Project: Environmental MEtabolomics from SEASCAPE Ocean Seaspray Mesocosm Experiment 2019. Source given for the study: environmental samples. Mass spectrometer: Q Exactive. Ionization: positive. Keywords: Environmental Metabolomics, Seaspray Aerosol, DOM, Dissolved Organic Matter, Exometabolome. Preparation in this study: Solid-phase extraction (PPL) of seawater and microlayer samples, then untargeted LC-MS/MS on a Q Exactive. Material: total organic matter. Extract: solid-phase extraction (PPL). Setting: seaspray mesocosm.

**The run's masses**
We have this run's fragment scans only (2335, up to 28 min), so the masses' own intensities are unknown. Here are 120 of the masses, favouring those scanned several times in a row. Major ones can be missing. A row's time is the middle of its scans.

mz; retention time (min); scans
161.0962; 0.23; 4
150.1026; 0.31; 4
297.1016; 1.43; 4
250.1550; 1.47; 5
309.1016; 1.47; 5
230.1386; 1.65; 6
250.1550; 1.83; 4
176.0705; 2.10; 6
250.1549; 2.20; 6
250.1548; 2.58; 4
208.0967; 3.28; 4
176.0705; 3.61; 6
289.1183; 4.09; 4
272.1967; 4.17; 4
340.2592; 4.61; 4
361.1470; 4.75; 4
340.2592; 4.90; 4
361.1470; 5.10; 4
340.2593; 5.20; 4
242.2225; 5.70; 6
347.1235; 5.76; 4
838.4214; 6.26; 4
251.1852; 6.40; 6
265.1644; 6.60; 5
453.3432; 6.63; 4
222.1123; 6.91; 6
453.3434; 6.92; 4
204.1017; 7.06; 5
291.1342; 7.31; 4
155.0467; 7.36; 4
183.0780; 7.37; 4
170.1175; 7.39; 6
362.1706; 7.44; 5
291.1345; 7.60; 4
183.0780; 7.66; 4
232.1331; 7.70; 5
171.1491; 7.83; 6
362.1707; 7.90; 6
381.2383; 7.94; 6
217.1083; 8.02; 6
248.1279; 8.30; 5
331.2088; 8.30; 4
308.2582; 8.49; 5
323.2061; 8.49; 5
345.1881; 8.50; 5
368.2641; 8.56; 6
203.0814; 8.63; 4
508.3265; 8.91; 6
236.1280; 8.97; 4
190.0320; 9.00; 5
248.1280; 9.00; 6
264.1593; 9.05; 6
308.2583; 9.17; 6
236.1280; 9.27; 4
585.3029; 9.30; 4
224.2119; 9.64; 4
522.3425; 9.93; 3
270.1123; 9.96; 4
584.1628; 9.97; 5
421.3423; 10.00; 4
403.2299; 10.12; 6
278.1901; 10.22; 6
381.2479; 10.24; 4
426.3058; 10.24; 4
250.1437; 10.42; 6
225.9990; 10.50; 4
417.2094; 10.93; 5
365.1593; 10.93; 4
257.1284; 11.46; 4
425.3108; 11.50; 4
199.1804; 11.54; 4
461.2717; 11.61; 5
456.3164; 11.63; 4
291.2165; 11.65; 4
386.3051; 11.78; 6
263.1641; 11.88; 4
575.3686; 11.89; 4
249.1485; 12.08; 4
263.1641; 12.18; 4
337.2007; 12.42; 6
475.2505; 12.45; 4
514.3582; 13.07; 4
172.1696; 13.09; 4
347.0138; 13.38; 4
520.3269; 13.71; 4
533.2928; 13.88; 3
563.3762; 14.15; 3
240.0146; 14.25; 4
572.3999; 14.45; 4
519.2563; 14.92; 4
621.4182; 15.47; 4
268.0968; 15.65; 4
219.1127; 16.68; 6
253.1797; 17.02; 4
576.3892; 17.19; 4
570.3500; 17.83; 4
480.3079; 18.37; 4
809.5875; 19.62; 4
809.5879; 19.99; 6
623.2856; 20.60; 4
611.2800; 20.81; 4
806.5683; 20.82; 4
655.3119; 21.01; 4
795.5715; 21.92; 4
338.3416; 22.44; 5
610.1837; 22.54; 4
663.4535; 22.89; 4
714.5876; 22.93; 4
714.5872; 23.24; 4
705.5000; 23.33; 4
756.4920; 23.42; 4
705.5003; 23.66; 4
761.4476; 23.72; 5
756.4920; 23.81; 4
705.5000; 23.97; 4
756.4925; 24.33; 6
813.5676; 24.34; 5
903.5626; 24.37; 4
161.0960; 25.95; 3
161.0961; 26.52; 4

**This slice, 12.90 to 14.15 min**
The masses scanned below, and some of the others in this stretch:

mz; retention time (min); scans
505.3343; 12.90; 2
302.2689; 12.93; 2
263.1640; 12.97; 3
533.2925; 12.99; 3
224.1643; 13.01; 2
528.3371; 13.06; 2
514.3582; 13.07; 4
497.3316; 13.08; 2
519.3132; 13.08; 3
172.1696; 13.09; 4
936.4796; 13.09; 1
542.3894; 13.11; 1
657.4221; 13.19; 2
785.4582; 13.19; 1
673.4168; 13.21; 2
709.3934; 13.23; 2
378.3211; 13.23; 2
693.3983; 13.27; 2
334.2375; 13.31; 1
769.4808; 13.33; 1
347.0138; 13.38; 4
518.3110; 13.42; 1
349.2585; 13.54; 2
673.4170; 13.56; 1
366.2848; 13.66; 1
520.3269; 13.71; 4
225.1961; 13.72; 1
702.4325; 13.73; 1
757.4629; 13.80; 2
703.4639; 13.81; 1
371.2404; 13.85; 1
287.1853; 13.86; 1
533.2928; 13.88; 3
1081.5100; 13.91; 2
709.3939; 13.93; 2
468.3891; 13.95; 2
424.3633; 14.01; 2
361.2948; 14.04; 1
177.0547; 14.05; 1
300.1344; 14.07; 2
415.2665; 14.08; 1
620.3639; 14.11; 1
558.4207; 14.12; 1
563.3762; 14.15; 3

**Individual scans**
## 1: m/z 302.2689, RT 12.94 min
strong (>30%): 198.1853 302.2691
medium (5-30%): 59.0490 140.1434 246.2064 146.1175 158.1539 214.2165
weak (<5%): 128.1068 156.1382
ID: The ion is C17H36NO3+.
Annotated peaks:
- 59.0490 C3H7O+
- 128.1068 C7H14NO+
- 140.1434 C9H18N+
- 146.1175 C7H16NO2+
- 156.1382 C9H18NO+
- 158.1539 C9H20NO+
- 198.1853 C12H24NO+
- 214.2165 C13H28NO+ loss of C4H8O2
- 246.2064 C13H28NO3+ loss of C4H8
- 302.2691 precursor

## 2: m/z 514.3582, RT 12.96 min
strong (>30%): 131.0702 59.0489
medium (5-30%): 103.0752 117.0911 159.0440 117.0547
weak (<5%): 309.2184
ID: Likely formula C24H48O10 ([M+NH4]+, ion C24H52NO10+).
Possible structures for C24H48O10 [M+NH4]+ (probability):
- CC(O)COC(C)COC(C)COC(C)COC(C)COC(C)COC(C)COC(C)C(=O)O (in silico), p=0.16
- CC(O)COC(C)COC(C)COC(C)C(=O)OC(C)COC(C)COC(C)COC(C)CO, p=0.08
- CC(O)COC(C)COC(C)COC(C)COC(C)COC(C)COC(C)COCCC(=O)O, p=0.04
- other, p=0.72
Annotated peaks:
- 59.0489 C3H7O+
- 103.0752 C5H11O2+
- 117.0547 C5H9O3+
- 117.0911 C6H13O2+
- 131.0702 C6H11O3+
- 159.0440 C10H7O2+

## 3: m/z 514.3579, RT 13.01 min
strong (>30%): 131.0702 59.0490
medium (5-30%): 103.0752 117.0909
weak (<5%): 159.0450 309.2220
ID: Likely formula C24H48O10 ([M+NH4]+, ion C24H52NO10+).
Possible structures for C24H48O10 [M+NH4]+ (probability):
- CC(O)COC(C)COC(C)COC(C)COC(C)COC(C)COC(C)COC(C)C(=O)O (in silico), p=0.16
- CC(O)COC(C)COC(C)COC(C)C(=O)OC(C)COC(C)COC(C)COC(C)CO, p=0.08
- CC(O)COC(C)COC(C)COC(C)COC(C)COC(C)COC(C)COCCC(=O)O, p=0.04
- other, p=0.72
Annotated peaks:
- 59.0490 C3H7O+
- 103.0752 C5H11O2+
- 117.0909 C6H13O2+
- 131.0702 C6H11O3+

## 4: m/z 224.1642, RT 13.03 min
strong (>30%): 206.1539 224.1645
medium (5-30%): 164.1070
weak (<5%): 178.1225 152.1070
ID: Likely formula C13H21NO2 ([M+H]+, ion C13H22NO2+).
Annotated peaks:
- 164.1070 C10H14NO+ loss of C3H8O
- 178.1225 C11H16NO+ loss of C2H6O
- 206.1539 C13H20NO+ loss of H2O
- 224.1645 precursor

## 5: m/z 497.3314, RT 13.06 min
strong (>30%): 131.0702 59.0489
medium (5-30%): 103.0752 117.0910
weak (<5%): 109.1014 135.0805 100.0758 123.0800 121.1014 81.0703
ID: Appears at about the same time as scan 2, and the two masses fit one molecule, C24H48O10, as [M+NH4]+ there and [M+H]+ here. So this ion is probably C24H49O10+.
Annotated peaks:
- 59.0489 C3H7O+
- 103.0752 C5H11O2+
- 109.1014 C8H13+
- 117.0910 C6H13O2+
- 131.0702 C6H11O3+
- 135.0805 C9H11O+

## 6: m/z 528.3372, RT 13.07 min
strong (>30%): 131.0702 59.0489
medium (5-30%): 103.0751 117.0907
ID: Likely formula C24H46O11 ([M+NH4]+, ion C24H50NO11+).
Annotated peaks:
- 59.0489 C3H7O+
- 103.0751 C5H11O2+
- 117.0907 C6H13O2+
- 131.0702 C6H11O3+

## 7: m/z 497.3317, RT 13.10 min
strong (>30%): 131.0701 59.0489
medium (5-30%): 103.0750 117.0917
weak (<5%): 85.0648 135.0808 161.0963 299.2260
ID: Comes out with scan 2, and the two masses fit one molecule, C24H48O10, as [M+NH4]+ there and [M+H]+ here. So this ion is probably C24H49O10+.
Possible structures for C24H48O10 [M+H]+ (probability):
- CC(O)COC(C)COC(C)COC(C)COC(C)COC(C)COC(C)COC(C)C(=O)O (in silico), p=0.18
- CC(O)COC(C)COC(C)COC(C)C(=O)OC(C)COC(C)COC(C)COC(C)CO, p=0.05
- CC(O)COC(C)COC(C)COC(C)COC(C)COC(C)COC(C)COCCC(=O)O, p=0.04
- other, p=0.73
Annotated peaks:
- 59.0489 C3H7O+
- 103.0750 C5H11O2+
- 117.0917 C6H13O2+
- 131.0701 C6H11O3+

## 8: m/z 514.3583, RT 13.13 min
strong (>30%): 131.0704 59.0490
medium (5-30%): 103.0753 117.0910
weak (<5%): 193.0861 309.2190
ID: Likely formula C24H48O10 ([M+NH4]+, ion C24H52NO10+).
Possible structures for C24H48O10 [M+NH4]+ (probability):
- CC(O)COC(C)COC(C)COC(C)COC(C)COC(C)COC(C)COC(C)C(=O)O (in silico), p=0.16
- CC(O)COC(C)COC(C)COC(C)C(=O)OC(C)COC(C)COC(C)COC(C)CO, p=0.08
- CC(O)COC(C)COC(C)COC(C)COC(C)COC(C)COC(C)COCCC(=O)O, p=0.04
- other, p=0.72
Annotated peaks:
- 59.0490 C3H7O+
- 103.0753 C5H11O2+
- 117.0910 C6H13O2+
- 131.0704 C6H11O3+

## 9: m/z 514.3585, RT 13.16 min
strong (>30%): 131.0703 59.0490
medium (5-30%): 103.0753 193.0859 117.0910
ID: Likely formula C24H48O10 ([M+NH4]+, ion C24H52NO10+).
Possible structures for C24H48O10 [M+NH4]+ (probability):
- CC(O)COC(C)COC(C)COC(C)COC(C)COC(C)COC(C)COC(C)C(=O)O (in silico), p=0.16
- CC(O)COC(C)COC(C)COC(C)C(=O)OC(C)COC(C)COC(C)COC(C)CO, p=0.08
- CC(O)COC(C)COC(C)COC(C)COC(C)COC(C)COC(C)COCCC(=O)O, p=0.04
- other, p=0.72
Annotated peaks:
- 59.0490 C3H7O+
- 103.0753 C5H11O2+
- 117.0910 C6H13O2+
- 131.0703 C6H11O3+
- 193.0859 C11H13O3+

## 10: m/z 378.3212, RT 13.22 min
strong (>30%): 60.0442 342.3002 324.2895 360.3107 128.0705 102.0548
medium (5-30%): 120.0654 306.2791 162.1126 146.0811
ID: The ion is C20H44NO5+.
Annotated peaks:
- 60.0442 C2H6NO+
- 102.0548 C4H8NO2+
- 120.0654 C4H10NO3+
- 128.0705 C6H10NO2+
- 146.0811 C6H12NO3+
- 162.1126 C7H16NO3+
- 306.2791 C20H36NO+
- 324.2895 C20H38NO2+ loss of 3 H2O
- 342.3002 C20H40NO3+ loss of 2 H2O
- 360.3107 C20H42NO4+ loss of H2O

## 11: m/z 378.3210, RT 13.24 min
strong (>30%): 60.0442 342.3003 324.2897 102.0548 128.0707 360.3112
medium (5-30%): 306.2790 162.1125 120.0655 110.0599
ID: The ion is C20H44NO5+.
Annotated peaks:
- 60.0442 C2H6NO+
- 102.0548 C4H8NO2+
- 110.0599 C6H8NO+
- 120.0655 C4H10NO3+
- 128.0707 C6H10NO2+
- 162.1125 C7H16NO3+
- 306.2790 C20H36NO+
- 324.2897 C20H38NO2+ loss of 3 H2O
- 342.3003 C20H40NO3+ loss of 2 H2O
- 360.3112 C20H42NO4+ loss of H2O

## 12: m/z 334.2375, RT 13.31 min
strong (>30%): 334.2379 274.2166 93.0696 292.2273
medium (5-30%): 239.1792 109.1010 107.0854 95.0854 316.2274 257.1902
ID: The ion is C20H32NO3+.
Annotated peaks:
- 93.0696 C7H9+
- 95.0854 C7H11+
- 107.0854 C8H11+
- 109.1010 C8H13+
- 239.1792 C18H23+
- 257.1902 C18H25O+ loss of C2H7NO2
- 274.2166 C18H28NO+ loss of C2H4O2
- 292.2273 C18H30NO2+ loss of C2H2O
- 316.2274 C20H30NO2+ loss of H2O
- 334.2379 precursor

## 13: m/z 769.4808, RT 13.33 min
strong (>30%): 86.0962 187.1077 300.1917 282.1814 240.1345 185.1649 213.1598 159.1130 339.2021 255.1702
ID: Likely formula C36H64N8O10 ([M+H]+, ion C36H65N8O10+). Class: Carboxylic acids and derivatives.
Annotated peaks:
- 86.0962 C5H12N+
- 159.1130 C7H15N2O2+
- 185.1649 C10H21N2O+
- 187.1077 C8H15N2O3+
- 213.1598 C11H21N2O2+
- 240.1345 C11H18N3O3+
- 255.1702 C13H23N2O3+
- 282.1814 C14H24N3O3+
- 300.1917 C14H26N3O4+

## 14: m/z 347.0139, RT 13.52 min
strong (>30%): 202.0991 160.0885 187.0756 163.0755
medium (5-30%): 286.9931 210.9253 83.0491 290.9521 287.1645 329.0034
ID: Mass differences fit H2O to 329.0034, C4H8 to 290.9521, C2H4O2 to 286.9931. By mass alone: 83.0491 C5H7O+.

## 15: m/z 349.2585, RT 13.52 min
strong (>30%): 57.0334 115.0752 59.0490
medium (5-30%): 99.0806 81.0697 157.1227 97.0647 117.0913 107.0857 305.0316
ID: The ion is C18H37O6+.
Annotated peaks:
- 57.0334 C3H5O+
- 59.0490 C3H7O+
- 81.0697 C6H9+
- 97.0647 C6H9O+
- 99.0806 C6H11O+
- 107.0857 C8H11+
- 115.0752 C6H11O2+
- 117.0913 C6H13O2+
- 157.1227 C9H17O2+

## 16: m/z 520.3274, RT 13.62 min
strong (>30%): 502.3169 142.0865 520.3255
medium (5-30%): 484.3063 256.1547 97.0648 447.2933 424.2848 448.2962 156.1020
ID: The ion is C29H46NO7+.
Annotated peaks:
- 97.0648 C6H9O+
- 142.0865 C7H12NO2+
- 156.1020 C8H14NO2+
- 256.1547 C13H22NO4+
- 424.2848 C27H38NO3+
- 484.3063 C29H42NO5+ loss of 2 H2O
- 502.3169 C29H44NO6+ loss of H2O
- 520.3255 precursor

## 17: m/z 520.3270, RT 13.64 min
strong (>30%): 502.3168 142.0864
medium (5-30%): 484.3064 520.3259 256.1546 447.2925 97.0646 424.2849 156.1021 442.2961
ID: The ion is C29H46NO7+.
Annotated peaks:
- 97.0646 C6H9O+
- 142.0864 C7H12NO2+
- 156.1021 C8H14NO2+
- 256.1546 C13H22NO4+
- 424.2849 C27H38NO3+
- 442.2961 C27H40NO4+ loss of C2H6O3
- 484.3064 C29H42NO5+ loss of 2 H2O
- 502.3168 C29H44NO6+ loss of H2O
- 520.3259 precursor

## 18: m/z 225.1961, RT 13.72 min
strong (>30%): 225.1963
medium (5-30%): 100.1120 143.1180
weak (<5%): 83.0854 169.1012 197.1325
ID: Best structure, with high confidence: Dicyclohexylurea, O=C(NC1CCCCC1)NC1CCCCC1 (C13H24N2O, [M+H]+).
Possible structures for C13H24N2O [M+H]+ (probability):
- Dicyclohexylurea, O=C(NC1CCCCC1)NC1CCCCC1, p=0.97
- other, p=0.03
Annotated peaks:
- 83.0854 C6H11+
- 100.1120 C6H14N+
- 143.1180 C7H15N2O+ loss of C6H10
- 225.1963 precursor

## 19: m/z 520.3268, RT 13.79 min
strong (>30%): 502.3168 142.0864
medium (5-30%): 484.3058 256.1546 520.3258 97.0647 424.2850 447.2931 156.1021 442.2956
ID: The ion is C29H46NO7+.
Annotated peaks:
- 97.0647 C6H9O+
- 142.0864 C7H12NO2+
- 156.1021 C8H14NO2+
- 256.1546 C13H22NO4+
- 424.2850 C27H38NO3+
- 442.2956 C27H40NO4+ loss of C2H6O3
- 484.3058 C29H42NO5+ loss of 2 H2O
- 502.3168 C29H44NO6+ loss of H2O
- 520.3258 precursor

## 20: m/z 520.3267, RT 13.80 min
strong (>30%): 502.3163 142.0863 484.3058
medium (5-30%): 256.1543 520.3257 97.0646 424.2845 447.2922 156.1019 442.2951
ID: The ion is C29H46NO7+.
Annotated peaks:
- 97.0646 C6H9O+
- 142.0863 C7H12NO2+
- 156.1019 C8H14NO2+
- 256.1543 C13H22NO4+
- 424.2845 C27H38NO3+
- 442.2951 C27H40NO4+ loss of C2H6O3
- 484.3058 C29H42NO5+ loss of 2 H2O
- 502.3163 C29H44NO6+ loss of H2O
- 520.3257 precursor

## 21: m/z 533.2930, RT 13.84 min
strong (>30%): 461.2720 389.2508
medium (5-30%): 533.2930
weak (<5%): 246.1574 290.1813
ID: Likely formula C24H46O11 ([M+Na]+, ion C24H46NaO11+).
Annotated peaks:
- 389.2508 C18H38NaO7+
- 461.2720 C21H42NaO9+ loss of C3H4O2
- 533.2930 precursor

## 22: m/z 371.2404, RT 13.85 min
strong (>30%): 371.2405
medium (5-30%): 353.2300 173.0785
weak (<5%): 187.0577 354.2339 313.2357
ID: Likely formula C18H36O6 ([M+Na]+, ion C18H36NaO6+).
Annotated peaks:
- 173.0785 C6H14NaO4+
- 187.0577 C6H12NaO5+
- 353.2300 C18H34NaO5+ loss of H2O
- 371.2405 precursor

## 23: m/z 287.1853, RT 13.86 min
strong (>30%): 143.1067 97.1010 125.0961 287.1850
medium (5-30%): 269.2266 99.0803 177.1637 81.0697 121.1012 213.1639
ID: The ion is C15H27O5+.
Annotated peaks:
- 81.0697 C6H9+
- 97.1010 C7H13+
- 99.0803 C6H11O+
- 121.1012 C9H13+
- 125.0961 C8H13O+
- 143.1067 C8H15O2+
- 177.1637 C13H21+
- 287.1850 precursor

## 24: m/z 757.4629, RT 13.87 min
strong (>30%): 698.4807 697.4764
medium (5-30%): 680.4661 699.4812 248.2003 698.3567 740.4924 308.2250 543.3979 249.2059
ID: Best ion formula, uncertain: C42H65N2O10+. This scan alone may not settle the call.

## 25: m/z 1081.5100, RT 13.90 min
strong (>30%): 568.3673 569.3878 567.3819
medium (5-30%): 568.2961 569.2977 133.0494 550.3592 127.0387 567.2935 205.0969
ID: By mass alone: 133.0494 C5H9O4+, 127.0387 C6H7O3+.

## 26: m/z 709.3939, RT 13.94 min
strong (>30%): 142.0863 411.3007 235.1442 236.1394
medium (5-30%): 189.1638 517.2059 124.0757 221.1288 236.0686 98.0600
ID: By mass alone: 142.0863 C7H12NO2+, 124.0757 C7H10NO+, 98.0600 C5H8NO+.

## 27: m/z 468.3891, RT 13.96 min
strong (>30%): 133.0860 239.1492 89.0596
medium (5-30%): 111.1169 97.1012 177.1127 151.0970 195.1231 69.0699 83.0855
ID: Likely formula C24H50O7 ([M+NH4]+, ion C24H54NO7+).
Possible structures for C24H50O7 [M+NH4]+ (probability):
- OCCCCCCCCCCCCCCOCCOCCOCCOCCOCCO (in silico), p=0.08
- CCCCCCCCCCCCC(O)COCCOCCOCCOCCOCCO, p=0.06
- Hexaethylene glycol monododecyl ether, CCCCCCCCCCCCOCCOCCOCCOCCOCCOCCO, p=0.04
- other, p=0.82
Annotated peaks:
- 69.0699 C5H9+
- 83.0855 C6H11+
- 97.1012 C7H13+
- 111.1169 C8H15+
- 151.0970 C6H15O4+
- 195.1231 C8H19O5+
- 239.1492 C10H23O6+

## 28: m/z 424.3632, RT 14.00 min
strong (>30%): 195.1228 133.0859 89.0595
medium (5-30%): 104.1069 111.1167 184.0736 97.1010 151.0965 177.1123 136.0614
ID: The ion is C22H50NO6+.
Annotated peaks:
- 97.1010 C7H13+
- 111.1167 C8H15+
- 151.0965 C6H15O4+
- 195.1228 C8H19O5+

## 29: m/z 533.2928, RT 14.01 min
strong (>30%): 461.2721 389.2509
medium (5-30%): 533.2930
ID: Likely formula C24H46O11 ([M+Na]+, ion C24H46NaO11+).
Annotated peaks:
- 389.2509 C18H38NaO7+
- 461.2721 C21H42NaO9+ loss of C3H4O2
- 533.2930 precursor

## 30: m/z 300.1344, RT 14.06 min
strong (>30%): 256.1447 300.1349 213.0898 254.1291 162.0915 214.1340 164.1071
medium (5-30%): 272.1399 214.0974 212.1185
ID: Likely formula C16H17N3O3 ([M+H]+, ion C16H18N3O3+).
Annotated peaks:
- 162.0915 C10H12NO+
- 164.1071 C10H14NO+
- 212.1185 C13H14N3+ loss of C3H4O3
- 213.0898 C12H11N3O+•
- 214.0974 C12H12N3O+ loss of C4H6O2
- 214.1340 C13H16N3+ loss of C3H2O3
- 254.1291 C15H16N3O+ loss of CH2O2
- 256.1447 C15H18N3O+ loss of CO2
- 272.1399 C15H18N3O2+ loss of CO
- 300.1349 precursor

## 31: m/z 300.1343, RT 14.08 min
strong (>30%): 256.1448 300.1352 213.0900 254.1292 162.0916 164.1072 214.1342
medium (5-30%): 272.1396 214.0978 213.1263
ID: Likely formula C16H17N3O3 ([M+H]+, ion C16H18N3O3+).
Annotated peaks:
- 162.0916 C10H12NO+
- 164.1072 C10H14NO+
- 213.0900 C14H13O2+ loss of C2H5N3O
- 213.1263 C15H17O+ loss of CHN3O2
- 214.0978 C12H12N3O+ loss of C4H6O2
- 214.1342 C13H16N3+ loss of C3H2O3
- 254.1292 C15H16N3O+ loss of CH2O2
- 256.1448 C15H18N3O+ loss of CO2
- 272.1396 C15H18N3O2+ loss of CO
- 300.1352 precursor

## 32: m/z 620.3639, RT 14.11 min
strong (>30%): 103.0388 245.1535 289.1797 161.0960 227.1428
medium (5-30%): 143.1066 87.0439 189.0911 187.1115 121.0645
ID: Likely formula C30H50O12 ([M+NH4]+, ion C30H54NO12+).
Annotated peaks:
- 87.0439 C4H7O2+
- 103.0388 C4H7O3+
- 121.0645 C8H9O+
- 143.1066 C8H15O2+
- 161.0960 C11H13O+
- 187.1115 C13H15O+
- 189.0911 C12H13O2+
- 227.1428 C16H19O+
- 245.1535 C16H21O2+
- 289.1797 C18H25O3+

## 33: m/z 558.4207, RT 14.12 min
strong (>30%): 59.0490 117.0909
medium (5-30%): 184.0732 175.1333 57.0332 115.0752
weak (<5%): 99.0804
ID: Best structure, with high confidence: PPG (9), CC(O)COC(C)COC(C)COC(C)COC(C)COC(C)COC(C)COC(C)COC(C)CO (C27H56O10, [M+NH4]+).
Possible structures for C27H56O10 [M+NH4]+ (probability):
- PPG (9), CC(O)COC(C)COC(C)COC(C)COC(C)COC(C)COC(C)COC(C)COC(C)CO, p=0.96
- other, p=0.04
Annotated peaks:
- 57.0332 C3H5O+
- 59.0490 C3H7O+
- 99.0804 C6H11O+
- 115.0752 C6H11O2+
- 117.0909 C6H13O2+
- 175.1333 C9H19O3+

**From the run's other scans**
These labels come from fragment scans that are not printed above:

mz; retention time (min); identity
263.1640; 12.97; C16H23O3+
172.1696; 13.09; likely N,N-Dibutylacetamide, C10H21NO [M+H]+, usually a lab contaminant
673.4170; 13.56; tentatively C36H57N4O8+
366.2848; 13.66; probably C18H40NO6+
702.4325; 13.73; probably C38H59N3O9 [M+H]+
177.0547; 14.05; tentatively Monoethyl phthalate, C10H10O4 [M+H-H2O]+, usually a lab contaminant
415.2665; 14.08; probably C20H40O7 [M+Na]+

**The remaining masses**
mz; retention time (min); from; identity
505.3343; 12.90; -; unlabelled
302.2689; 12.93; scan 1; C17H36NO3+
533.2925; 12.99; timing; probably [M+Na]+ of the molecule that gives 528.3371 (C24H46O11)
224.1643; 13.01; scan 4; probably C13H21NO2 [M+H]+
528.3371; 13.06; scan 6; probably C24H46O11 [M+NH4]+
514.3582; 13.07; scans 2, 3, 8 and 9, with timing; probably [M+NH4]+ of the molecule that gives 497.3316 (C24H48O10)
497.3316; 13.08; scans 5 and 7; probably C24H48O10 [M+H]+
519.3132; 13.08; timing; probably [M+Na]+ of the molecule that gives 497.3316 (C24H48O10)
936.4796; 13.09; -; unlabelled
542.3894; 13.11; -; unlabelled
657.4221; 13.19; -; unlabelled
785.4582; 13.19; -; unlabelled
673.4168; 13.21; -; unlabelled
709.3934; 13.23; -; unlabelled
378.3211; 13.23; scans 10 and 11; C20H44NO5+
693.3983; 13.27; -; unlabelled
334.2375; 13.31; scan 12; C20H32NO3+
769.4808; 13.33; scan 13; probably C36H64N8O10 [M+H]+
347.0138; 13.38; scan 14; unlabelled
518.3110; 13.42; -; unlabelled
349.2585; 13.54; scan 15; C18H37O6+
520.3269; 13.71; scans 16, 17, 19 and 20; C29H46NO7+
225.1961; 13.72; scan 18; Dicyclohexylurea, C13H24N2O [M+H]+, usually a lab contaminant
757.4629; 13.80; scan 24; tentatively C42H65N2O10+
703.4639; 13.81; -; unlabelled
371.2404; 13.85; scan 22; probably C18H36O6 [M+Na]+
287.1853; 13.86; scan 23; C15H27O5+
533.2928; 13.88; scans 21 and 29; probably C24H46O11 [M+Na]+
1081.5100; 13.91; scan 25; unlabelled
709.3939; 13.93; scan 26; unlabelled
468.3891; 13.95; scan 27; probably C24H50O7 [M+NH4]+
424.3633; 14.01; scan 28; C22H50NO6+
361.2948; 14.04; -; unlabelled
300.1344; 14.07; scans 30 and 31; probably C16H17N3O3 [M+H]+
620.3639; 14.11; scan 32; probably C30H50O12 [M+NH4]+
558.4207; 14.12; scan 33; PPG (9), C27H56O10 [M+NH4]+, usually a lab contaminant
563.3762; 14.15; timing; probably [M+Na]+ of the molecule that gives 558.4207 (PPG (9)), usually a lab contaminant

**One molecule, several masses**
- At 13.06 min, 2 masses probably come from one molecule, C24H46O11: 528.3371 [M+NH4]+ and 533.2925 [M+Na]+.
- At 13.08 min, 3 masses probably come from one molecule, C24H48O10: 497.3316 [M+H]+, 519.3132 [M+Na]+ and 514.3582 [M+NH4]+.
- At 14.12 min, 2 masses probably come from one molecule, PPG (9) (C27H56O10), usually a lab contaminant: 558.4207 [M+NH4]+ and 563.3762 [M+Na]+.